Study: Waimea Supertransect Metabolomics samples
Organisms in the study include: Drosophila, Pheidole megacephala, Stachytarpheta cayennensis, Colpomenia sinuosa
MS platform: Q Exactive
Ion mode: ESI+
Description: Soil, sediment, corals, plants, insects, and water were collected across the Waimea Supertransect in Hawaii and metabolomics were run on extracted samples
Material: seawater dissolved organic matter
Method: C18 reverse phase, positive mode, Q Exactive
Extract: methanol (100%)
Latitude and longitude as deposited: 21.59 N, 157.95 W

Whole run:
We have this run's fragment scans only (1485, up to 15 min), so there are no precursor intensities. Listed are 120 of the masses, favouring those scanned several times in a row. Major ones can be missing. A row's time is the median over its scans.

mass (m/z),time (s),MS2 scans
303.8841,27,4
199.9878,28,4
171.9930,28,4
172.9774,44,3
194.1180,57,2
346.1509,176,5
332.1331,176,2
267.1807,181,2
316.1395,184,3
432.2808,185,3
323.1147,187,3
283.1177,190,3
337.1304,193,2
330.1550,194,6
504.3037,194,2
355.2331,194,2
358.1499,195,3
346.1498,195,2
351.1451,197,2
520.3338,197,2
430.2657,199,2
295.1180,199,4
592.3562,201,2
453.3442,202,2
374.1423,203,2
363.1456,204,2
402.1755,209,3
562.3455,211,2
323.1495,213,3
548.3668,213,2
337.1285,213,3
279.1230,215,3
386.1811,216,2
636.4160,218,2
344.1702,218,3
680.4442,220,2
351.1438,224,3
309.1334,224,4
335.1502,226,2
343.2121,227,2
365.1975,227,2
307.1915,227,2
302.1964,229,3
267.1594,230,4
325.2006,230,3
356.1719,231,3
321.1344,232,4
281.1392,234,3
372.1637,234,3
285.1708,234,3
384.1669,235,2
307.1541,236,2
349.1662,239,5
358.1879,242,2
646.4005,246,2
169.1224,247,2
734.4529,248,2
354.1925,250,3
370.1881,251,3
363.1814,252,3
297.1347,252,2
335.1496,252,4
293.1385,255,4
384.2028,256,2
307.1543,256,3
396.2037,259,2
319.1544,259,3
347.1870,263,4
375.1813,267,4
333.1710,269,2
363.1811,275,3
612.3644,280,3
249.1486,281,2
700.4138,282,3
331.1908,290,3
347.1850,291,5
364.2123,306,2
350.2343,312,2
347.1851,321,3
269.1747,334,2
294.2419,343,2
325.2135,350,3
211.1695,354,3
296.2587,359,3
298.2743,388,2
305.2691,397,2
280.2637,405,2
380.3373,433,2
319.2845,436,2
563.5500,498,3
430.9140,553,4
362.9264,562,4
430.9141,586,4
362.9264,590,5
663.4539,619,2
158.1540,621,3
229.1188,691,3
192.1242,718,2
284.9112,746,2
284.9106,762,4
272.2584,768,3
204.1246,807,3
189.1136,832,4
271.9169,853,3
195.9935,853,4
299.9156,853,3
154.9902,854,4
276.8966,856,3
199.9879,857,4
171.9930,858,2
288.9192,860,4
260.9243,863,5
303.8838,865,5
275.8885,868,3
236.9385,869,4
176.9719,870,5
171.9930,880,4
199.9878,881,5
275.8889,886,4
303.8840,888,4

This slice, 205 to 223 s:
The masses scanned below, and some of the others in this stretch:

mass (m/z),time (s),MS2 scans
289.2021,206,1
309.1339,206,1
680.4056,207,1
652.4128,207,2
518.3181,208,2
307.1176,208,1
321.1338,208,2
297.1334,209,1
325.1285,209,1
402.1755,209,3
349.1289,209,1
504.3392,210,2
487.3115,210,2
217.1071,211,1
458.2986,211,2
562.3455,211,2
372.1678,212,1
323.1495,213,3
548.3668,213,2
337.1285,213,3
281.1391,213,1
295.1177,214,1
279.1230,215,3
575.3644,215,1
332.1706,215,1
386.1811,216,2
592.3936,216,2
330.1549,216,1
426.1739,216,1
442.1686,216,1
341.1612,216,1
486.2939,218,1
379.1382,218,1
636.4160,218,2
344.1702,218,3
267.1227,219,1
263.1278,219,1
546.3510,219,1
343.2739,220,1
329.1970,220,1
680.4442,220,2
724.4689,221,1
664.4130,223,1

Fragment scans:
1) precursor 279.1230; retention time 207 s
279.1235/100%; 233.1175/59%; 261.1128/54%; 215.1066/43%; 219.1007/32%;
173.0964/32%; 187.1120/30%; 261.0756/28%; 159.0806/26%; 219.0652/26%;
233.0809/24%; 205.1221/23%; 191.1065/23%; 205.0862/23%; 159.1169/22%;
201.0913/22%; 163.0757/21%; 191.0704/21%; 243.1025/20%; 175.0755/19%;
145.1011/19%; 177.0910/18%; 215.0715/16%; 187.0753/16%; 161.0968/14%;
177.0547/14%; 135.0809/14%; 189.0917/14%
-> Ion formula C15H19O5+; adduct and structure open. Estimated probability 1.00.
Annotated peaks: 135.0809: C9H11O+ (C6H8O4 lost); 145.1011: C11H13+ (C4H6O5 lost); 159.0806: C11H11O+ (C4H8O4 lost); 159.1169: C12H15+ (C3H4O5 lost); 161.0968: C11H13O+ (C4H6O4 lost); 163.0757: C10H11O2+ (C5H8O3 lost); 173.0964: C12H13O+ (C3H6O4 lost); 175.0755: C11H11O2+ (C4H8O3 lost); 177.0547: C10H9O3+ (C5H10O2 lost); 177.0910: C11H13O2+ (C4H6O3 lost); 187.0753: C12H11O2+ (C3H8O3 lost); 187.1120: C13H15O+ (C2H4O4 lost); 189.0917: C12H13O2+ (C3H6O3 lost); 191.0704: C11H11O3+ (C4H8O2 lost); 201.0913: C13H13O2+ (C2H6O3 lost); 205.0862: C12H13O3+ (C3H6O2 lost); 215.0715: C13H11O3+; 215.1066: C14H15O2+ (CH2O2 + H2O lost); 219.0652: C12H11O4+ (C3H8O lost); 233.0809: C13H13O4+ (C2H6O lost); 233.1175: C14H17O3+ (CH2O2 lost); 243.1025: C15H15O3+ (2 H2O lost); 261.1128: C15H17O4+ (H2O lost); 279.1235: C15H19O5+ precursor

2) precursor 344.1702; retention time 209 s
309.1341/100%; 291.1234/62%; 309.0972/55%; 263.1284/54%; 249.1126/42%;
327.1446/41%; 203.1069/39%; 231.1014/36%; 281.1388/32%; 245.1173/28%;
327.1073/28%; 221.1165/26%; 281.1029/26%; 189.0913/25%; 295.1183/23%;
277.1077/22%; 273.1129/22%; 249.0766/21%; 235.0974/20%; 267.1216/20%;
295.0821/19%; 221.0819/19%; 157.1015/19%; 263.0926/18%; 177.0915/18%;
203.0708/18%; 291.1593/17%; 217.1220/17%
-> Ion C16H26NO7+, likely [M+NH4]+ of C16H22O7; structure open. Estimated probability 0.99.
Annotated peaks: 157.1015: C12H13+; 177.0915: C11H13O2+ (C5H13NO5 lost); 189.0913: C12H13O2+; 203.1069: C13H15O2+; 235.0974: C13H15O4+; 245.1173: C15H17O3+; 249.0766: C13H13O5+; 249.1126: C14H17O4+; 263.0926: C14H15O5+; 263.1284: C15H19O4+; 273.1129: C16H17O4+; 277.1077: C15H17O5+; 281.1029: C14H17O6+; 281.1388: C15H21O5+ (CH5NO2 lost); 291.1234: C16H19O5+ (2 H2O + NH3 lost); 295.1183: C15H19O6+; 309.1341: C16H21O6+ (H2O + NH3 lost); 327.1446: C16H23O7+ (NH3 lost)

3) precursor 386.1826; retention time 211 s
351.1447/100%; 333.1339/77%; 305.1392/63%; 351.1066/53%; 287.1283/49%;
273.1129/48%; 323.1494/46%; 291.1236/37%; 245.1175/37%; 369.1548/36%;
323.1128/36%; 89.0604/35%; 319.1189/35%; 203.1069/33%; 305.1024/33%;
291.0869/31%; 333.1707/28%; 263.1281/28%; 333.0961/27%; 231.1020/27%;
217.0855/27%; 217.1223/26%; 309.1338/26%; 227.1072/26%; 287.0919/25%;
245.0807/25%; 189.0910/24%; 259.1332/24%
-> Ion C18H28NO8+, likely [M+NH4]+ of C18H24O8; structure open. Estimated probability 0.98.
Annotated peaks: 89.0604: C4H9O2+; 189.0910: C12H13O2+ (C6H15NO6 lost); 203.1069: C13H15O2+ (C5H13NO6 lost); 217.1223: C14H17O2+ (C4H11NO6 lost); 227.1072: C15H15O2+; 245.1175: C15H17O3+; 259.1332: C16H19O3+; 263.1281: C15H19O4+ (C3H9NO4 lost); 273.1129: C16H17O4+; 287.0919: C16H15O5+; 287.1283: C17H19O4+; 291.0869: C15H15O6+; 291.1236: C16H19O5+; 305.1024: C16H17O6+; 305.1392: C17H21O5+; 309.1338: C16H21O6+ (C2H7NO2 lost); 319.1189: C17H19O6+; 323.1128: C16H19O7+; 323.1494: C17H23O6+ (CH5NO2 lost); 333.1339: C18H21O6+ (2 H2O + NH3 lost); 351.1447: C18H23O7+ (H2O + NH3 lost); 369.1548: C18H25O8+ (NH3 lost)

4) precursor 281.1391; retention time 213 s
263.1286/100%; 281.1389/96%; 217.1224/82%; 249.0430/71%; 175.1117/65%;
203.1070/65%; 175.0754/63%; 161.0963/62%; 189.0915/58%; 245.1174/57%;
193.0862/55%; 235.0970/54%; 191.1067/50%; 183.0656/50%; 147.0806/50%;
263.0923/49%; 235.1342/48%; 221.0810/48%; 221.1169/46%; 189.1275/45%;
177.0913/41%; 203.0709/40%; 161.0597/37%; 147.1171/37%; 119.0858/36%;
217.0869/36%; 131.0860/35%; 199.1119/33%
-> Ion C15H21O5+, likely [M+H]+ of C15H20O5; structure open. Estimated probability 0.85.
Annotated peaks: 119.0858: C9H11+ (C6H10O5 lost); 131.0860: C10H11+ (C5H10O5 lost); 147.0806: C10H11O+ (C5H10O4 lost); 147.1171: C11H15+ (C4H6O5 lost); 161.0597: C10H9O2+ (C5H12O3 lost); 161.0963: C11H13O+ (C4H8O4 lost); 175.0754: C11H11O2+ (C4H10O3 lost); 175.1117: C12H15O+ (C3H6O4 lost); 177.0913: C11H13O2+ (C4H8O3 lost); 183.0656: C9H11O4+ (C6H10O lost); 189.0915: C12H13O2+ (C3H8O3 lost); 189.1275: C13H17O+ (C2H4O4 lost); 191.1067: C12H15O2+ (C3H6O3 lost); 193.0862: C11H13O3+ (C4H8O2 lost); 199.1119: C14H15O+; 203.0709: C12H11O3+; 203.1070: C13H15O2+ (C2H6O3 lost); 217.0869: C13H13O3+; 217.1224: C14H17O2+ (CH2O2 + H2O lost); 221.0810: C12H13O4+ (C3H8O lost); 235.0970: C13H15O4+ (C2H6O lost); 235.1342: C14H19O3+ (CH2O2 lost); 245.1174: C15H17O3+ (2 H2O lost); 263.1286: C15H19O4+ (H2O lost); 281.1389: C15H21O5+ precursor

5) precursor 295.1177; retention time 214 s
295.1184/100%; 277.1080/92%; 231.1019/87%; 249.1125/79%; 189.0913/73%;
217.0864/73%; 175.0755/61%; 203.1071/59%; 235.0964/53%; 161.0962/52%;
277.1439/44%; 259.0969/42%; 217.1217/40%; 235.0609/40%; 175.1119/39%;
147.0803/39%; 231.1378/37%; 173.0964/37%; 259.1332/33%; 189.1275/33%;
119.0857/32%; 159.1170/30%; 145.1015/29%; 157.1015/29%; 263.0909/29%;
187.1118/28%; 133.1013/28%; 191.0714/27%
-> Ion formula C15H19O6+; adduct and structure open. Estimated probability 0.99.
Annotated peaks: 119.0857: C9H11+ (C6H8O6 lost); 133.1013: C10H13+ (C5H6O6 lost); 145.1015: C11H13+ (C4H6O6 lost); 147.0803: C10H11O+ (C5H8O5 lost); 157.1015: C12H13+ (C3H6O6 lost); 159.1170: C12H15+ (C3H4O6 lost); 161.0962: C11H13O+ (C4H6O5 lost); 173.0964: C12H13O+ (C3H6O5 lost); 175.0755: C11H11O2+ (C4H8O4 lost); 175.1119: C12H15O+ (C3H4O5 lost); 187.1118: C13H15O+ (C2H4O5 lost); 189.0913: C12H13O2+ (C3H6O4 lost); 189.1275: C13H17O+ (C2H2O5 lost); 191.0714: C11H11O3+ (C4H8O3 lost); 203.1071: C13H15O2+ (C2H4O4 lost); 217.0864: C13H13O3+ (C2H6O3 lost); 231.1019: C14H15O3+ (CH2O2 + H2O lost); 235.0609: C12H11O5+ (C3H8O lost); 249.1125: C14H17O4+ (CH2O2 lost); 259.0969: C15H15O4+ (2 H2O lost); 277.1080: C15H17O5+ (H2O lost); 295.1184: C15H19O6+ precursor

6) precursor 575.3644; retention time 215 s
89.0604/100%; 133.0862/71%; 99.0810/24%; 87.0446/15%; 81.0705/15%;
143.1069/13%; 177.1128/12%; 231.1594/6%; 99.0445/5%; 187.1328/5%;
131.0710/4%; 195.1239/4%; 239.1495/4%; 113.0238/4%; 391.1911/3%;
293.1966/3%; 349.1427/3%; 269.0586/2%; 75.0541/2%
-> Ion C26H55O13+, likely [M+H]+ of C26H54O13; structure open. Estimated probability 0.80. Likely class: Organooxygen compounds.
Annotated peaks: 81.0705: C6H9+; 87.0446: C4H7O2+; 89.0604: C4H9O2+; 99.0445: C5H7O2+; 99.0810: C6H11O+; 131.0710: C6H11O3+; 133.0862: C6H13O3+; 143.1069: C8H15O2+; 177.1128: C8H17O4+; 187.1328: C10H19O3+; 231.1594: C12H23O4+
Chance of each structure for C26H54O13 [M+H]+: 11% CCC(CO)(COCCOCCOCCOCCOCCO)COCCOCCOCCOCCOCCO (in silico); 89% other

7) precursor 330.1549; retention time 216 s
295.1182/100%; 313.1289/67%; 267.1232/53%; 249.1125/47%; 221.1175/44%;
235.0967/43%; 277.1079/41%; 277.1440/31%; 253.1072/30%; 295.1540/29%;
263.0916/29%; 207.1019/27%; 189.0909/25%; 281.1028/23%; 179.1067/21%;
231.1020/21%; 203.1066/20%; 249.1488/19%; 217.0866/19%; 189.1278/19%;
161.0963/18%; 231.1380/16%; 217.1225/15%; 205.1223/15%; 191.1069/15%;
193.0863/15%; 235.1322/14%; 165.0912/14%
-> Ion C15H24NO7+, likely [M+NH4]+ of C15H20O7; structure open. Estimated probability 0.98.
Annotated peaks: 161.0963: C11H13O+ (C4H11NO6 lost); 165.0912: C10H13O2+ (C5H11NO5 lost); 179.1067: C11H15O2+ (C4H9NO5 lost); 189.0909: C12H13O2+; 189.1278: C13H17O+ (C2H7NO6 lost); 191.1069: C12H15O2+ (C3H9NO5 lost); 193.0863: C11H13O3+ (C4H11NO4 lost); 205.1223: C13H17O2+ (C2H7NO5 lost); 207.1019: C12H15O3+ (C3H9NO4 lost); 217.0866: C13H13O3+; 217.1225: C14H17O2+; 221.1175: C13H17O3+ (C2H7NO4 lost); 231.1020: C14H15O3+; 235.0967: C13H15O4+; 249.1125: C14H17O4+; 253.1072: C13H17O5+ (C2H7NO2 lost); 263.0916: C14H15O5+; 267.1232: C14H19O5+ (CH5NO2 lost); 277.1079: C15H17O5+ (2 H2O + NH3 lost); 281.1028: C14H17O6+; 295.1182: C15H19O6+ (H2O + NH3 lost); 313.1289: C15H21O7+ (NH3 lost)

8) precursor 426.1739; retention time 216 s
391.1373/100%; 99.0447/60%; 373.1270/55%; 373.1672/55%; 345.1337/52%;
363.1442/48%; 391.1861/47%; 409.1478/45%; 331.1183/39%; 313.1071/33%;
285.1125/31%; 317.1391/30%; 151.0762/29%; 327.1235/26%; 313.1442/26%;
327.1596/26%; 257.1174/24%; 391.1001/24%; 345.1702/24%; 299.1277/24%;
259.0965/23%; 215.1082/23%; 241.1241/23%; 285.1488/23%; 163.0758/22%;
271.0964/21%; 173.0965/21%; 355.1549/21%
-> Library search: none. Tentative formulas, best first: C24H28NO4S+, score 0.52. The first would be C24H27NO4S as [M+H]+. Under C24H28NO4S+: peaks explained: 409.1478 C24H25O4S+, 391.1373 C24H23O3S+, 373.1270 C24H21O2S+, 363.1442 C23H23O2S+, 345.1337 C23H21OS+, 327.1596 C20H23O4+, 313.1442 C19H21O4+, 313.1071 C22H17S+, 299.1277 C18H19O4+, 285.1488 C18H21O3+, 285.1125 C17H17O4+, 271.0964 C16H15O4+, 259.0965 C15H15O4+, 257.1174 C16H17O3+, 241.1241 C16H17O2+, 215.1082 C14H15O2+, 173.0965 C12H13O+, 163.0758 C10H11O2+, 151.0762 C9H11O2+, 99.0447 C5H7O2+. Neutral losses: NH3 to 409.1478, H2O + NH3 to 391.1373.

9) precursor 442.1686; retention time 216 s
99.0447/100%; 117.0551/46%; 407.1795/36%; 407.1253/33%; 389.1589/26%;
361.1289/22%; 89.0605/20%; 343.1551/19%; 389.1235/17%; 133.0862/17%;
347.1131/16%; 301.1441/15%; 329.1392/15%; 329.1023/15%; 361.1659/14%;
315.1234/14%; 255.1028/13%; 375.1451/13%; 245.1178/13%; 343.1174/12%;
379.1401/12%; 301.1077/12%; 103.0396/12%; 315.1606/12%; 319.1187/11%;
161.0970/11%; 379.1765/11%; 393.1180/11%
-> Ion formula probably C24H28NO5S+. Estimated probability 0.69.
Annotated peaks: 99.0447: C5H7O2+; 103.0396: C4H7O3+; 117.0551: C5H9O3+; 161.0970: C11H13O+; 245.1178: C15H17O3+ (C9H11NO2S lost); 255.1028: C16H15O3+ (C8H13NO2S lost); 301.1077: C17H17O5+ (C7H11NS lost); 301.1441: C18H21O4+ (C6H7NOS lost); 315.1234: C18H19O5+ (C6H9NS lost); 315.1606: C19H23O4+ (C5H5NOS lost); 329.1023: C22H17OS+; 329.1392: C19H21O5+ (C5H7NS lost); 343.1174: C23H19OS+; 343.1551: C20H23O5+ (C4H5NS lost); 347.1131: C22H19O2S+; 361.1289: C23H21O2S+; 389.1235: C24H21O3S+ (2 H2O + NH3 lost); 393.1180: C23H21O4S+

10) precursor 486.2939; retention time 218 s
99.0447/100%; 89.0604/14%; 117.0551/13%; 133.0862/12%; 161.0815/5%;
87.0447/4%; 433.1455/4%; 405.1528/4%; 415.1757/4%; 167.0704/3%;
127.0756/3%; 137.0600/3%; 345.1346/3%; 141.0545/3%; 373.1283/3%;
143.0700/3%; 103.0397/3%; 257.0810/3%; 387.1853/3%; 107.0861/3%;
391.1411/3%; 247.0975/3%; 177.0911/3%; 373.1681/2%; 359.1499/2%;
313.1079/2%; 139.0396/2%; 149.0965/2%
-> [M+NH4]+ of C21H40O11; best candidate, uncertain: C=CC(=O)OCCOCCOCCOCCOCCOCCOCCOCCOCCO. Estimated probability 0.61.
Annotated peaks: 87.0447: C4H7O2+; 89.0604: C4H9O2+; 99.0447: C5H7O2+; 117.0551: C5H9O3+; 133.0862: C6H13O3+; 161.0815: C7H13O4+
Chance of each structure for C21H40O11 [M+NH4]+: 61% C=CC(=O)OCCOCCOCCOCCOCCOCCOCCOCCOCCO; 6% COC=C(C)C(=O)OCCOCCOCCOCCOCCOCCOCCOCCO; 33% other

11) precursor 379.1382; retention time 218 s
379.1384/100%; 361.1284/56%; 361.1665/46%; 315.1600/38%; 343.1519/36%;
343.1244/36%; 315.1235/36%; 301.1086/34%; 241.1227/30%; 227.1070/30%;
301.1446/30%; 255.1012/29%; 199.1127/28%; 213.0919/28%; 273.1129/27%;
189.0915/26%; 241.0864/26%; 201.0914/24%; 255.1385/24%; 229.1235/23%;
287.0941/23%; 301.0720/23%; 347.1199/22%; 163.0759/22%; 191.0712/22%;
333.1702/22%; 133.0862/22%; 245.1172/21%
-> Ion formula probably C19H23O8+. Estimated probability 0.86.
Annotated peaks: 133.0862: C6H13O3+; 163.0759: C10H11O2+; 189.0915: C12H13O2+ (C7H10O6 lost); 191.0712: C11H11O3+ (C8H12O5 lost); 199.1127: C14H15O+ (C5H8O7 lost); 201.0914: C13H13O2+ (C6H10O6 lost); 213.0919: C14H13O2+ (C5H10O6 lost); 227.1070: C15H15O2+ (C4H8O6 lost); 229.1235: C15H17O2+ (C4H6O6 lost); 241.0864: C15H13O3+ (C4H10O5 lost); 241.1227: C16H17O2+ (C3H6O6 lost); 245.1172: C15H17O3+ (C4H6O5 lost); 255.1385: C17H19O2+ (C2H4O6 lost); 273.1129: C16H17O4+ (C3H6O4 lost); 287.0941: C16H15O5+ (C3H8O3 lost); 301.0720: C16H13O6+; 301.1086: C17H17O5+ (C2H6O3 lost); 301.1446: C18H21O4+ (CH2O4 lost); 315.1235: C18H19O5+ (CH2O2 + H2O lost); 361.1284: C19H21O7+ (H2O lost); 379.1384: C19H23O8+ precursor

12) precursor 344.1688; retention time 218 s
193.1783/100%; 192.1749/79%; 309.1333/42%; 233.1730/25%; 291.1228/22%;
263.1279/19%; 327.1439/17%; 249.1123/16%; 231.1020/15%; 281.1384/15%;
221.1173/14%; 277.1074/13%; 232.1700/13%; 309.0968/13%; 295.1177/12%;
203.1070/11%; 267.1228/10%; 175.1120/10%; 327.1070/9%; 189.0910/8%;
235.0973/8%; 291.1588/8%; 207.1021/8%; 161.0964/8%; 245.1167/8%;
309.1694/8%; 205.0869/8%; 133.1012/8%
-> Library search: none. Formula: undetermined. Neutral losses: NH3 to 327.1439, H2O + NH3 to 309.1333. By mass alone: 133.1012 C10H13+.

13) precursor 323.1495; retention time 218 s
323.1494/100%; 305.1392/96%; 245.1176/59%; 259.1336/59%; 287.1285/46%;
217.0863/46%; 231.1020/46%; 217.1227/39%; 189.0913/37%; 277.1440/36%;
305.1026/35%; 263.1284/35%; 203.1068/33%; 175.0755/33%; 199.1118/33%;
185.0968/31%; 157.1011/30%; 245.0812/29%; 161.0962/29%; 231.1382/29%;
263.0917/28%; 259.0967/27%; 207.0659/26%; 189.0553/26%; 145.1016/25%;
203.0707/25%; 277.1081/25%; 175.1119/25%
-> Ion formula C17H23O6+; adduct and structure open. Estimated probability 0.99.
Annotated peaks: 145.1016: C11H13+ (C6H10O6 lost); 157.1011: C12H13+ (C5H10O6 lost); 161.0962: C11H13O+ (C6H10O5 lost); 175.0755: C11H11O2+ (C6H12O4 lost); 175.1119: C12H15O+ (C5H8O5 lost); 185.0968: C13H13O+ (C4H10O5 lost); 189.0553: C11H9O3+ (C6H14O3 lost); 189.0913: C12H13O2+ (C5H10O4 lost); 199.1118: C14H15O+ (C3H8O5 lost); 203.0707: C12H11O3+ (C5H12O3 lost); 203.1068: C13H15O2+ (C4H8O4 lost); 207.0659: C11H11O4+ (C6H12O2 lost); 217.0863: C13H13O3+ (C4H10O3 lost); 217.1227: C14H17O2+ (C3H6O4 lost); 231.1020: C14H15O3+ (C3H8O3 lost); 231.1382: C15H19O2+ (C2H4O4 lost); 245.0812: C14H13O4+; 245.1176: C15H17O3+ (C2H6O3 lost); 259.0967: C15H15O4+; 259.1336: C16H19O3+ (CH2O2 + H2O lost); 263.0917: C14H15O5+ (C3H8O lost); 263.1284: C15H19O4+ (C2H4O2 lost); 277.1081: C15H17O5+ (C2H6O lost); 277.1440: C16H21O4+ (CH2O2 lost); 287.1285: C17H19O4+ (2 H2O lost); 305.1392: C17H21O5+ (H2O lost); 323.1494: C17H23O6+ precursor

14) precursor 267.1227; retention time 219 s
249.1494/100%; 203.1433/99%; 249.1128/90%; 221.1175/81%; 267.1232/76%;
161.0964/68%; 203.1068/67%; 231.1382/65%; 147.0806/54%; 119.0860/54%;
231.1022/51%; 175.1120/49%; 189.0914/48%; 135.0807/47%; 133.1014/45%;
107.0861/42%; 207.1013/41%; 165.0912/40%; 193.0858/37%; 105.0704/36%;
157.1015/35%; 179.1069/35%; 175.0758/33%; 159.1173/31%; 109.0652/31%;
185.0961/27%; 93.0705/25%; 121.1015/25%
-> Ion formula C14H19O5+; adduct and structure open. Estimated probability 0.98.
Annotated peaks: 93.0705: C7H9+ (C7H10O5 lost); 105.0704: C8H9+ (C6H10O5 lost); 107.0861: C8H11+ (C6H8O5 lost); 109.0652: C7H9O+ (C7H10O4 lost); 119.0860: C9H11+ (C5H8O5 lost); 121.1015: C9H13+ (C5H6O5 lost); 133.1014: C10H13+ (C4H6O5 lost); 135.0807: C9H11O+ (C5H8O4 lost); 147.0806: C10H11O+ (C4H8O4 lost); 157.1015: C12H13+ (C2H6O5 lost); 159.1173: C12H15+ (C2H4O5 lost); 161.0964: C11H13O+ (C3H6O4 lost); 165.0912: C10H13O2+ (C4H6O3 lost); 175.0758: C11H11O2+ (C3H8O3 lost); 175.1120: C12H15O+ (C2H4O4 lost); 179.1069: C11H15O2+ (C3H4O3 lost); 185.0961: C13H13O+; 189.0914: C12H13O2+ (C2H6O3 lost); 193.0858: C11H13O3+ (C3H6O2 lost); 203.1068: C13H15O2+ (CH2O2 + H2O lost); 221.1175: C13H17O3+ (CH2O2 lost); 231.1022: C14H15O3+ (2 H2O lost); 249.1128: C14H17O4+ (H2O lost); 267.1232: C14H19O5+ precursor

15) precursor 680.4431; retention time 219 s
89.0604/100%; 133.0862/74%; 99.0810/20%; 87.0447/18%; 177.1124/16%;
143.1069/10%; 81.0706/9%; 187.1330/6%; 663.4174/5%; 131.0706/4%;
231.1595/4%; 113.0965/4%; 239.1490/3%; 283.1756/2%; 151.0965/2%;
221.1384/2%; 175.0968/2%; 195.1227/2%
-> [M+NH4]+ of C30H62O15; a weak lead is OCCOCCOCCOCCOCCOCCOCCCCOCCOCCOCCOCCOCCOCCOCCO or something close to it. Estimated probability 0.52. Likely class: Organooxygen compounds.
Annotated peaks: 81.0706: C6H9+; 87.0447: C4H7O2+; 89.0604: C4H9O2+; 99.0810: C6H11O+; 131.0706: C6H11O3+; 133.0862: C6H13O3+; 143.1069: C8H15O2+; 177.1124: C8H17O4+; 187.1330: C10H19O3+; 663.4174: C30H63O15+ (NH3 lost)

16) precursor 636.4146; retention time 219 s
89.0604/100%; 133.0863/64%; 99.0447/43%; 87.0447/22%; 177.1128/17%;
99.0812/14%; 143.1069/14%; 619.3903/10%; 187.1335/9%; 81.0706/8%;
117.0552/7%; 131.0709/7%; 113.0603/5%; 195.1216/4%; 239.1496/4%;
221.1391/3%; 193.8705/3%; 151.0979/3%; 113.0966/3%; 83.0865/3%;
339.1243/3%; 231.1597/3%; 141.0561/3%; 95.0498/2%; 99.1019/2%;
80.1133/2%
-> Ion C28H62NO14+, likely [M+NH4]+ of C28H58O14; structure open. Estimated probability 0.97.
Annotated peaks: 81.0706: C6H9+; 87.0447: C4H7O2+; 89.0604: C4H9O2+; 99.0447: C5H7O2+; 99.0812: C6H11O+; 113.0603: C6H9O2+; 117.0552: C5H9O3+; 131.0709: C6H11O3+; 133.0863: C6H13O3+; 143.1069: C8H15O2+; 177.1128: C8H17O4+; 187.1335: C10H19O3+; 619.3903: C28H59O14+ (NH3 lost)

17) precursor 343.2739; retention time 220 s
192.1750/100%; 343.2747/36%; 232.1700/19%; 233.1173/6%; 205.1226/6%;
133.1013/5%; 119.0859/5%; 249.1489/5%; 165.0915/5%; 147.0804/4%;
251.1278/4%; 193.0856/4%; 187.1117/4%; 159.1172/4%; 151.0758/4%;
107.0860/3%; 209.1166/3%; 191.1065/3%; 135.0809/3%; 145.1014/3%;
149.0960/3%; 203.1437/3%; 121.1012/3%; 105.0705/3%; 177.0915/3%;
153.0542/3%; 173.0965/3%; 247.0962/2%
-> Ion C22H35N2O+, likely [M+H]+ of C22H34N2O; structure open. Estimated probability 0.76.
Annotated peaks: 119.0859: C9H11+; 133.1013: C10H13+; 192.1750: C13H22N+ (C9H13NO lost); 232.1700: C15H22NO+ (C7H13N lost); 343.2747: C22H35N2O+ precursor

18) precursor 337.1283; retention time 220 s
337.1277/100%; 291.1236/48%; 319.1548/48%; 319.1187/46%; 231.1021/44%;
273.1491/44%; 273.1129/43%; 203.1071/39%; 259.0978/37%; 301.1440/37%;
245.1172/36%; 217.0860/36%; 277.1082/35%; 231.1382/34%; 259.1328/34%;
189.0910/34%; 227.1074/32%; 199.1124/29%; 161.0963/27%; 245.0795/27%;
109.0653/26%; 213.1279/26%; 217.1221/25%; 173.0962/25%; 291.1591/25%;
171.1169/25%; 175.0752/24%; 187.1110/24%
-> Ion formula probably C17H21O7+. Estimated probability 0.81.
Annotated peaks: 109.0653: C7H9O+; 161.0963: C11H13O+ (C6H8O6 lost); 171.1169: C13H15+ (C4H6O7 lost); 173.0962: C12H13O+ (C5H8O6 lost); 175.0752: C11H11O2+ (C6H10O5 lost); 189.0910: C12H13O2+ (C5H8O5 lost); 199.1124: C14H15O+ (C3H6O6 lost); 203.1071: C13H15O2+ (C4H6O5 lost); 213.1279: C15H17O+ (C2H4O6 lost); 217.0860: C13H13O3+ (C4H8O4 lost); 227.1074: C15H15O2+ (C2H6O5 lost); 231.1021: C14H15O3+ (C3H6O4 lost); 231.1382: C15H19O2+ (C2H2O5 lost); 245.1172: C15H17O3+ (C2H4O4 lost); 259.0978: C15H15O4+ (C2H6O3 lost); 273.1129: C16H17O4+ (CH2O2 + H2O lost); 277.1082: C15H17O5+ (C2H4O2 lost); 291.1236: C16H19O5+ (CH2O2 lost); 319.1187: C17H19O6+ (H2O lost); 337.1277: C17H21O7+ precursor

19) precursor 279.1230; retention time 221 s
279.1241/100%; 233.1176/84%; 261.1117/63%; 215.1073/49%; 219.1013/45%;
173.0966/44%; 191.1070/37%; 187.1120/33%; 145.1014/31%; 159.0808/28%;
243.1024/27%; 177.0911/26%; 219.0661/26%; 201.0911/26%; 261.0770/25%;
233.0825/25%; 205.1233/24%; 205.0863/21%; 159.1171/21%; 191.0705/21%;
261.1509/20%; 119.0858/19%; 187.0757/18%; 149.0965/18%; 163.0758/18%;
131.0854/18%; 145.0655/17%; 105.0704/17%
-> Ion formula C15H19O5+; adduct and structure open. Estimated probability 1.00.
Annotated peaks: 105.0704: C8H9+ (C7H10O5 lost); 119.0858: C9H11+ (C6H8O5 lost); 131.0854: C10H11+ (C5H8O5 lost); 145.0655: C10H9O+ (C5H10O4 lost); 145.1014: C11H13+ (C4H6O5 lost); 149.0965: C10H13O+ (C5H6O4 lost); 159.0808: C11H11O+ (C4H8O4 lost); 159.1171: C12H15+ (C3H4O5 lost); 163.0758: C10H11O2+ (C5H8O3 lost); 173.0966: C12H13O+ (C3H6O4 lost); 177.0911: C11H13O2+ (C4H6O3 lost); 187.0757: C12H11O2+ (C3H8O3 lost); 187.1120: C13H15O+ (C2H4O4 lost); 191.0705: C11H11O3+ (C4H8O2 lost); 191.1070: C12H15O2+ (C3H4O3 lost); 201.0911: C13H13O2+ (C2H6O3 lost); 205.0863: C12H13O3+ (C3H6O2 lost); 205.1233: C13H17O2+ (C2H2O3 lost); 215.1073: C14H15O2+ (CH2O2 + H2O lost); 219.0661: C12H11O4+ (C3H8O lost); 233.0825: C13H13O4+ (C2H6O lost); 233.1176: C14H17O3+ (CH2O2 lost); 243.1024: C15H15O3+ (2 H2O lost); 279.1241: C15H19O5+ precursor

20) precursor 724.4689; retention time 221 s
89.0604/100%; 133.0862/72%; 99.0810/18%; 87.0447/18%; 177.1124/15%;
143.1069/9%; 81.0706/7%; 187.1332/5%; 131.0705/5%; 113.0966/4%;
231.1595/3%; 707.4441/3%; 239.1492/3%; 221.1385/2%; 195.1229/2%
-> Ion formula probably C32H70NO16+. Estimated probability 0.59.
Annotated peaks: 81.0706: C6H9+; 87.0447: C4H7O2+; 89.0604: C4H9O2+; 99.0810: C6H11O+; 131.0705: C6H11O3+; 133.0862: C6H13O3+; 143.1069: C8H15O2+; 177.1124: C8H17O4+; 187.1332: C10H19O3+
Chance of each structure for C32H66O16 [M+NH4]+: 11% OCCOCCOCCOCCOCCOCCOCCOCCCCOCCOCCOCCOCCOCCOCCOCCO (in silico); 4% CCOCCOCCOCCOCCOCCOCCOCCOCCOCCOCCOCCOCCOCCOCCOCCO; 85% other

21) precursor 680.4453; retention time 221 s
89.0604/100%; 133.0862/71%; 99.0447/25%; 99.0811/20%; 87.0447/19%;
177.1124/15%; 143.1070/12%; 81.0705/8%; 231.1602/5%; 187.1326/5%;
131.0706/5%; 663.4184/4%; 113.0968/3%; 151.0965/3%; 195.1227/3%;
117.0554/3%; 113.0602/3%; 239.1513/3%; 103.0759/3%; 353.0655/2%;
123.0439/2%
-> Ion C30H66NO15+, likely [M+NH4]+ of C30H62O15; structure open. Estimated probability 0.97. Likely class: Organooxygen compounds.
Annotated peaks: 81.0705: C6H9+; 87.0447: C4H7O2+; 89.0604: C4H9O2+; 99.0447: C5H7O2+; 99.0811: C6H11O+; 131.0706: C6H11O3+; 133.0862: C6H13O3+; 143.1070: C8H15O2+; 177.1124: C8H17O4+; 231.1602: C12H23O4+; 663.4184: C30H63O15+ (NH3 lost)
Chance of each structure for C30H62O15 [M+NH4]+: 10% CCC(COCCOCCOCCOCCO)(COCCOCCOCCOCCO)COCCOCCOCCOCCO (in silico); 4% OCCOCCOCCOCCOCCOCCOCCCCOCCOCCOCCOCCOCCOCCOCCO; 86% other

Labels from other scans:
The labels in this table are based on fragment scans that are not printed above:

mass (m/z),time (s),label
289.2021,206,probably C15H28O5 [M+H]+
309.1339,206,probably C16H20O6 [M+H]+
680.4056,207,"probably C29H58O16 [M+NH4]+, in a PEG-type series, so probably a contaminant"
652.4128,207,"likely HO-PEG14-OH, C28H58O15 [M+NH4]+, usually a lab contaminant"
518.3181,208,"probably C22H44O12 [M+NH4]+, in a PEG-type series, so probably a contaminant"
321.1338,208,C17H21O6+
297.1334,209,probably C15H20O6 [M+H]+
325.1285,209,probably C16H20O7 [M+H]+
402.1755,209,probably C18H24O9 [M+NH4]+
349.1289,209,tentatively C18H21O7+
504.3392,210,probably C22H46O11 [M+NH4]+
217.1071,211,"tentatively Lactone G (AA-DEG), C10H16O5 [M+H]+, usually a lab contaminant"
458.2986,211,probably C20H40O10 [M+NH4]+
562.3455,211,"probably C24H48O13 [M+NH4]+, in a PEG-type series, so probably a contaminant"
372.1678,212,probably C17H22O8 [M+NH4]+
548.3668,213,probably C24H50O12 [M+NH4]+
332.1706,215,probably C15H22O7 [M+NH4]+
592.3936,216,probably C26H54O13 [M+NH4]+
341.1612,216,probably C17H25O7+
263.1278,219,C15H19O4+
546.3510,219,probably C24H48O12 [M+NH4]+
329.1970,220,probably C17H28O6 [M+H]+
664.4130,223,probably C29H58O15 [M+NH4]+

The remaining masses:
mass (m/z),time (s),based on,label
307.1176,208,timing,probably [M+H-H2O]+ of the molecule that gives 325.1285 (C16H20O7)
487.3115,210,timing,probably [M+H]+ of the molecule that gives 504.3392 (C22H46O11)
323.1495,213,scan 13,C17H23O6+
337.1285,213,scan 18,tentatively C17H21O7+
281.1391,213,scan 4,probably C15H20O5 [M+H]+
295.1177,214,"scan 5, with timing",probably [M+H-H2O]+ of the molecule that gives 330.1549 (C15H20O7)
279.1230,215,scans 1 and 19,C15H19O5+
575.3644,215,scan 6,probably C26H54O13 [M+H]+
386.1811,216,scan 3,probably C18H24O8 [M+NH4]+
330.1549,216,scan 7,probably C15H20O7 [M+NH4]+
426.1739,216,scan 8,no label
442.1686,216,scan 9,tentatively C24H28NO5S+
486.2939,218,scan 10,"tentatively C=CC(=O)OCCOCCOCCOCCOCCOCCOCCOCCOCCO, C21H40O11 [M+NH4]+, usually a lab contaminant"
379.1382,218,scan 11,tentatively C19H23O8+
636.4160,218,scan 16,"probably C28H58O14 [M+NH4]+, in a PEG-type series, so probably a contaminant"
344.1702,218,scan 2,probably C16H22O7 [M+NH4]+
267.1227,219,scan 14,C14H19O5+
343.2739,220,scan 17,probably C22H34N2O [M+H]+
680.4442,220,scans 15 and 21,"tentatively OCCOCCOCCOCCOCCOCCOCCCCOCCOCCOCCOCCOCCOCCOCCO or an isomer, C30H62O15 [M+NH4]+, usually a lab contaminant"
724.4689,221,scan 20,"tentatively C32H70NO16+, in a PEG-type series, so probably a contaminant"

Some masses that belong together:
- At 209 s, 2 masses probably come from one molecule, C16H20O7: 325.1285 [M+H]+ and 307.1176 [M+H-H2O]+.
- At 210 s, 2 masses probably come from one molecule, C22H46O11: 504.3392 [M+NH4]+ and 487.3115 [M+H]+.
- At 216 s, 2 masses probably come from one molecule, C15H20O7: 330.1549 [M+NH4]+ and 295.1177 [M+H-H2O]+.